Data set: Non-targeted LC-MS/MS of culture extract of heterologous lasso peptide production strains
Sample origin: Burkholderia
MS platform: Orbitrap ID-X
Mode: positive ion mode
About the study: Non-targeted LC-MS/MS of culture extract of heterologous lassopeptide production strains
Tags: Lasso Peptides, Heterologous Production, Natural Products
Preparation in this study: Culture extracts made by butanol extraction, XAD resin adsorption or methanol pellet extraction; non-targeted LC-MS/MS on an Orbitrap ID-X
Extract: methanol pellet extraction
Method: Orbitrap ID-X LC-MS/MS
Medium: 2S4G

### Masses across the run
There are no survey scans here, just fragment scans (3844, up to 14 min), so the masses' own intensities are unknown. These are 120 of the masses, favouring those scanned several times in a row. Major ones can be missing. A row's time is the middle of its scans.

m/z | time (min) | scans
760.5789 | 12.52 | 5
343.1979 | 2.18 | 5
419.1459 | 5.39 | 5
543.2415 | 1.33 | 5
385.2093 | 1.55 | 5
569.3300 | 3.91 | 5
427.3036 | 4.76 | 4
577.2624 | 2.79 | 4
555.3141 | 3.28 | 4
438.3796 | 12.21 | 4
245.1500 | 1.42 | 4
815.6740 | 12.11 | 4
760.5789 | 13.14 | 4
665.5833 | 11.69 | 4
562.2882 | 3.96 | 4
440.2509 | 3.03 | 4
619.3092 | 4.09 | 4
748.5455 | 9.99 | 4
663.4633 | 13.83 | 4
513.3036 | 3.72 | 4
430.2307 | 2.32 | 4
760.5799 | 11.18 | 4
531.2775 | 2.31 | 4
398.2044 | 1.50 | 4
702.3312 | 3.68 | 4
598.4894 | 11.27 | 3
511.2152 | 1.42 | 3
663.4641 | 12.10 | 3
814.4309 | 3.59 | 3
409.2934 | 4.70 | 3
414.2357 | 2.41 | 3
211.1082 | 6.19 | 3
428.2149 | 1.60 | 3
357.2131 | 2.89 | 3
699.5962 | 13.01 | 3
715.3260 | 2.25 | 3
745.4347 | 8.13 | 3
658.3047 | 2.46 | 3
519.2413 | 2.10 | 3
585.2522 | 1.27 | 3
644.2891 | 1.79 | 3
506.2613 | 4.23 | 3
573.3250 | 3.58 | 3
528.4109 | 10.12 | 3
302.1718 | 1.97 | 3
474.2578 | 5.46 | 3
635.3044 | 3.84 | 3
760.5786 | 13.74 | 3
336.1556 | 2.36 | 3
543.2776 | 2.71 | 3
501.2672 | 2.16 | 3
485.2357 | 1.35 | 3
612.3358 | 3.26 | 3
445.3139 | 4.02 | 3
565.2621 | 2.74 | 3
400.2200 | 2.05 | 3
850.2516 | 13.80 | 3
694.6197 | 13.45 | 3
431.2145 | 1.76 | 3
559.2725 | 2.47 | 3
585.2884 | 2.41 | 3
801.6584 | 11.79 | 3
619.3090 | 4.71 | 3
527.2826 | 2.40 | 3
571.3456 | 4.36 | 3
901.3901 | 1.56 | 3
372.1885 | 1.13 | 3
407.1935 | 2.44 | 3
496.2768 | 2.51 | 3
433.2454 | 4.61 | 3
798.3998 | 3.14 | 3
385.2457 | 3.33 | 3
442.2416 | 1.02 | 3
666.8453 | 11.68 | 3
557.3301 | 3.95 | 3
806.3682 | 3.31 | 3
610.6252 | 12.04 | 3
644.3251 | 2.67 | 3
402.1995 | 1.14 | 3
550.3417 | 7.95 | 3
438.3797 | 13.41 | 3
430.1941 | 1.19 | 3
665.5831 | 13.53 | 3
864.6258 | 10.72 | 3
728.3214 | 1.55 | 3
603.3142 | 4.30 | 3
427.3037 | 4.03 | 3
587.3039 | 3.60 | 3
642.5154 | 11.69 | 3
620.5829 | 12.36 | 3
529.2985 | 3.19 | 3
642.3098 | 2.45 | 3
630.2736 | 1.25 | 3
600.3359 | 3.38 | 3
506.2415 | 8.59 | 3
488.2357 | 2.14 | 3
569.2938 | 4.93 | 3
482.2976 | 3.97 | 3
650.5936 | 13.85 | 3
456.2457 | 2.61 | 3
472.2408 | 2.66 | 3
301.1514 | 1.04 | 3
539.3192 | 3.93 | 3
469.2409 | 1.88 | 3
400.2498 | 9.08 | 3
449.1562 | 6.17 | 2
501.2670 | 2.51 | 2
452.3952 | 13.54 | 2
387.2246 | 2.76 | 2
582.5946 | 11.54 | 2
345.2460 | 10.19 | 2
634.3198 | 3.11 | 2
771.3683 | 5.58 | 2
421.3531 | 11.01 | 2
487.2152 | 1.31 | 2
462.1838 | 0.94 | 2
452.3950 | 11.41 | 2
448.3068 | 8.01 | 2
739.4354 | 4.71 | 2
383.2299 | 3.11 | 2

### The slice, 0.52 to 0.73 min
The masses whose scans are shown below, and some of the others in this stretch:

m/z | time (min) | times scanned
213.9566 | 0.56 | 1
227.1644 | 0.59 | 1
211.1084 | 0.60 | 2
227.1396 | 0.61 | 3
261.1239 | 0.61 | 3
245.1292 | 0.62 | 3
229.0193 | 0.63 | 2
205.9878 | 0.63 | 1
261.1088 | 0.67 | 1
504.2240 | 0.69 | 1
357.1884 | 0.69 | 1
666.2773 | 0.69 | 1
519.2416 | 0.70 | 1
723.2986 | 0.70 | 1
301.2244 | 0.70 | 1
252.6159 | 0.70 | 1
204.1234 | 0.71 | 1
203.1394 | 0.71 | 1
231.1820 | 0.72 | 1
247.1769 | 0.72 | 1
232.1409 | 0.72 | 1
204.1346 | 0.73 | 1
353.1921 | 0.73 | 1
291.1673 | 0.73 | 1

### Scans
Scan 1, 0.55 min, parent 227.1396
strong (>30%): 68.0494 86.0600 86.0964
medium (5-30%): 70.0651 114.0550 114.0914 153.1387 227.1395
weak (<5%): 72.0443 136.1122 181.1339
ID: Formula C11H18N2O3, ion [M+H]+. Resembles cyclo(L-Leu-L-4-Hyp) (CC(C)CC1NC(=O)C2CC(O)CN2C1=O) but not peak for peak; possibly an isomer. Class: Organic acids and derivatives / Carboxylic acids and derivatives.
Peak assignments:
  68.0494 = C4H6N+
  70.0651 = C4H8N+
  72.0443 = C3H6NO+
  86.0600 = C4H8NO+
  86.0964 = C5H12N+
  114.0550 = C5H8NO2+
  114.0914 = C6H12NO+
  136.1122 = C9H14N+ loss of C2H5NO3
  153.1387 = C9H17N2+ loss of C2H2O3
  181.1339 = C10H17N2O+ loss of CH2O2
  227.1395 = precursor

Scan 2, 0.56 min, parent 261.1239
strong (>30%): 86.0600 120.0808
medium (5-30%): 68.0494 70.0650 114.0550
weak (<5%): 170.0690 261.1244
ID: C14H17N2O3+; most likely C14H16N2O3 as [M+H]+. No structure assigned. Estimated probability 0.92. Likely class: Carboxylic acids and derivatives.
Peak assignments:
  68.0494 = C4H6N+
  70.0650 = C4H8N+
  86.0600 = C4H8NO+
  114.0550 = C5H8NO2+
  120.0808 = C8H10N+
  261.1244 = precursor

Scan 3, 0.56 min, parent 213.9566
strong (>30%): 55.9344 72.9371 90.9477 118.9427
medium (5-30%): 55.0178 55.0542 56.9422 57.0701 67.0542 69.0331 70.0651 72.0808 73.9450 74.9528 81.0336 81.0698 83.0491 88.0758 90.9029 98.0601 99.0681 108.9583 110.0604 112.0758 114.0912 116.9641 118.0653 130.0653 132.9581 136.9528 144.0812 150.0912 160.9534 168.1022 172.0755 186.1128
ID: Likely iron adduct ion: FeC6H6O5+. Estimated probability 0.88.

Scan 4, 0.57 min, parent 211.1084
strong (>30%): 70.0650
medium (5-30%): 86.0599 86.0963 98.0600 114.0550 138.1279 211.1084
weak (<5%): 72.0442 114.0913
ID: C10H15N2O3+; most likely C10H14N2O3 as [M+H]+. No structure assigned. Estimated probability 0.98.
Candidates for C10H14N2O3 [M+H]+, with the chance of each:
  Cyclic-Pro-hyp, O=C1C2CC(O)CN2C(=O)C2CCCN12 (0.35)
  something else (0.65)
Peak assignments:
  70.0650 = C4H8N+
  72.0442 = C3H6NO+
  86.0599 = C4H8NO+
  86.0963 = C5H12N+
  98.0600 = C5H8NO+
  114.0550 = C5H8NO2+ loss of C5H7NO
  114.0913 = C6H12NO+ loss of C4H3NO2
  211.1084 = precursor

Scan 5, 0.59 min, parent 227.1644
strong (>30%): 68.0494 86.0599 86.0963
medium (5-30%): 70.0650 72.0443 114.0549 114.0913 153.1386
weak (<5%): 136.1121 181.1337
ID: Low-mass fragments fit 153.1386 C9H17N2+.

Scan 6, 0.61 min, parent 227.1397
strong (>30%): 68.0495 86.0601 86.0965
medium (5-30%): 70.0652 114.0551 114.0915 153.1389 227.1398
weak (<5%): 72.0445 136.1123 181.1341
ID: C11H18N2O3, [M+H]+: cyclo(L-Leu-L-4-Hyp) or an isomer (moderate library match). CC(C)CC1NC(=O)C2CC(O)CN2C1=O.
Peak assignments:
  68.0495 = C4H6N+
  70.0652 = C4H8N+
  72.0445 = C3H6NO+
  86.0601 = C4H8NO+
  86.0965 = C5H12N+
  114.0551 = C5H8NO2+
  114.0915 = C6H12NO+
  136.1123 = C9H14N+ loss of C2H5NO3
  153.1389 = C9H17N2+ loss of C2H2O3
  181.1341 = C10H17N2O+ loss of CH2O2
  227.1398 = precursor

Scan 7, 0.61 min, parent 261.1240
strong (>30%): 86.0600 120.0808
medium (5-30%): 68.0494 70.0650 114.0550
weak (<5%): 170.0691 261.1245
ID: C14H17N2O3+; most likely C14H16N2O3 as [M+H]+. No structure assigned. Estimated probability 0.92. Likely class: Carboxylic acids and derivatives.
Peak assignments:
  68.0494 = C4H6N+
  70.0650 = C4H8N+
  86.0600 = C4H8NO+
  114.0550 = C5H8NO2+
  120.0808 = C8H10N+
  261.1245 = precursor

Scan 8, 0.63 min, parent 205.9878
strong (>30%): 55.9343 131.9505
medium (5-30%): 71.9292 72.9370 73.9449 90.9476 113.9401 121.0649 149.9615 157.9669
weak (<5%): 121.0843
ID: Likely inorganic or metal-containing ion. Estimated probability 0.80.

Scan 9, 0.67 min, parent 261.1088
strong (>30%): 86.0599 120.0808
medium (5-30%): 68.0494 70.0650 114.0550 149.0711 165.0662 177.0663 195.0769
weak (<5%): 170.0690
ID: C10H17N2O6+ fits the precursor's mass; [M+H]+ of C10H16N2O6. Structure not assigned.
Peak assignments:
  68.0494 = C4H6N+
  70.0650 = C4H8N+
  86.0599 = C4H8NO+
  114.0550 = C5H8NO2+
  120.0808 = C8H10N+
  149.0711 = C8H9N2O+
  165.0662 = C8H9N2O2+
  177.0663 = C9H9N2O2+
  195.0769 = C9H11N2O3+

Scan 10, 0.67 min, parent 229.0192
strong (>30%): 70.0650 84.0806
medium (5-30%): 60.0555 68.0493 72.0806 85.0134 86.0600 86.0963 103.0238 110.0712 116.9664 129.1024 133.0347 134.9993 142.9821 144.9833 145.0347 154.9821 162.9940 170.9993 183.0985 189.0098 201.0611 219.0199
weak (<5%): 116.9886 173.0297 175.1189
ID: No annotation.

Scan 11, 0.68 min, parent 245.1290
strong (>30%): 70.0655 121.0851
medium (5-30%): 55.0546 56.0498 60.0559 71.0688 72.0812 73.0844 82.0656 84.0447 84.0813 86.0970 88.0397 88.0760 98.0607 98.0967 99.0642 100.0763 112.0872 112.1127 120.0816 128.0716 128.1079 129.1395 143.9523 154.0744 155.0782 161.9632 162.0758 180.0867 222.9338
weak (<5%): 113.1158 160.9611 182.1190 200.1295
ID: C14H17N2O2+; most likely C14H16N2O2 as [M+H]+. No structure assigned. Estimated probability 0.72.
Candidates for C14H16N2O2 [M+H]+, with the chance of each:
  cyclo(L-Phe-D-Pro), O=C1NC(Cc2ccccc2)C(=O)N2CCCC12 (0.35)
  something else (0.65)
Peak assignments:
  55.0546 = C4H7+
  56.0498 = C3H6N+
  70.0655 = C4H8N+
  72.0812 = C4H10N+
  82.0656 = C5H8N+
  84.0447 = C4H6NO+
  84.0813 = C5H10N+
  86.0970 = C5H12N+
  88.0397 = C3H6NO2+
  88.0760 = C4H10NO+
  98.0607 = C5H8NO+
  98.0967 = C6H12N+
  100.0763 = C5H10NO+
  120.0816 = C8H10N+
  128.0716 = C6H10NO2+

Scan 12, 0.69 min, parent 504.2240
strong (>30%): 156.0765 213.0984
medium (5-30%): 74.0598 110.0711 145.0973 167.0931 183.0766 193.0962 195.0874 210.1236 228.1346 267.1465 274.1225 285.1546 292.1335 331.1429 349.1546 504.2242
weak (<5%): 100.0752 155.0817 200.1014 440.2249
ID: C19H34N7O7S+; most likely C19H33N7O7S as [M+H]+. No structure assigned. Estimated probability 0.76. Likely class: Polypeptides.
Peak assignments:
  74.0598 = C3H8NO+
  100.0752 = C5H10NO+
  110.0711 = C5H8N3+
  145.0973 = C6H13N2O2+
  155.0817 = C7H11N2O2+
  156.0765 = C6H10N3O2+
  167.0931 = C7H11N4O+
  183.0766 = C8H11N2O3+
  195.0874 = C8H11N4O2+
  210.1236 = C10H16N3O2+
  213.0984 = C8H13N4O3+
  228.1346 = C10H18N3O3+
  331.1429 = C13H23N4O4S+
  349.1546 = C13H25N4O5S+
  440.2249 = C18H30N7O6+ loss of CH4OS
  504.2242 = precursor

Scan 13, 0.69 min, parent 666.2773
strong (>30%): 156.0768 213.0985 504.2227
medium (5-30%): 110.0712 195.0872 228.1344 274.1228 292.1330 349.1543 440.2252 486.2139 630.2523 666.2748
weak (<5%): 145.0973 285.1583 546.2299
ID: Precursor loses C6H10O5 to 504.2227. Low-mass fragments fit 156.0768 C6H10N3O2+, 110.0712 C5H8N3+.

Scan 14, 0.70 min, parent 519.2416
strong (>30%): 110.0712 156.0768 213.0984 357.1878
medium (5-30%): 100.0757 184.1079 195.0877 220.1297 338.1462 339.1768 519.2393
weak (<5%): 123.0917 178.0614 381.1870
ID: Precursor loses C6H10O5 to 357.1878. Low-mass fragments fit 156.0768 C6H10N3O2+, 110.0712 C5H8N3+, 100.0757 C5H10NO+. Candidate ion formulas, none certain: C20H35N6O10+ 0.23.

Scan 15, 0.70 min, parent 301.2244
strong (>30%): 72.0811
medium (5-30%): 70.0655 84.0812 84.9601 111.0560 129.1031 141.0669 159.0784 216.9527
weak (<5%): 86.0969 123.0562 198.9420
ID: Low-mass fragments fit 84.0812 C5H10N+, 72.0811 C4H10N+, 70.0655 C4H8N+.

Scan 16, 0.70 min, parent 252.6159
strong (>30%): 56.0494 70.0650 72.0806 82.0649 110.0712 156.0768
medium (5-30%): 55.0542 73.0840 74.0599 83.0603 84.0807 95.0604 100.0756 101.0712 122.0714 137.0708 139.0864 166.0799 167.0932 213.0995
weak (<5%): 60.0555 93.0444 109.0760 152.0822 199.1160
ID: Unknown.

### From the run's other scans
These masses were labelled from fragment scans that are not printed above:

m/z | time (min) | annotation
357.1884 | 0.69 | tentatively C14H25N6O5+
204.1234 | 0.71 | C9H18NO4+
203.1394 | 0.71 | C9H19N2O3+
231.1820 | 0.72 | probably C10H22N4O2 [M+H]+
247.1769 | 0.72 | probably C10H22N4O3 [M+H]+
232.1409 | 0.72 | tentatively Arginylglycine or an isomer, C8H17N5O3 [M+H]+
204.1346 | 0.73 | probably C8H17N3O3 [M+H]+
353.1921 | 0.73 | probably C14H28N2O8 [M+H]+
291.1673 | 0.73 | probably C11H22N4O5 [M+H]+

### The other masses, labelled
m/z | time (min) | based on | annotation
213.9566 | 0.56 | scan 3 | probably an iron adduct ion
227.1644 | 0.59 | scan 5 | unknown
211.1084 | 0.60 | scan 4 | probably C10H14N2O3 [M+H]+
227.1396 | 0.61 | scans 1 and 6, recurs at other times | tentatively cyclo(L-Leu-L-4-Hyp) or an isomer, C11H18N2O3 [M+H]+ (perhaps background, or a peak's tail)
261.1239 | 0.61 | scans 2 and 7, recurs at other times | probably C14H16N2O3 [M+H]+ (perhaps background, or a peak's tail)
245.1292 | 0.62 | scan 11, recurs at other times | probably C14H16N2O2 [M+H]+ (perhaps background, or a peak's tail)
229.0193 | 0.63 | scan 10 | unknown
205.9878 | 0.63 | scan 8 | probably an inorganic or metal-containing ion
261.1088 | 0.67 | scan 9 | probably C10H16N2O6 [M+H]+
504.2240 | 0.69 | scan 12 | probably C19H33N7O7S [M+H]+
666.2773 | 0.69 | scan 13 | unknown
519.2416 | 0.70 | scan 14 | unknown
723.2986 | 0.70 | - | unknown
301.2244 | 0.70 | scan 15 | unknown
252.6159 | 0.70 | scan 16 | unknown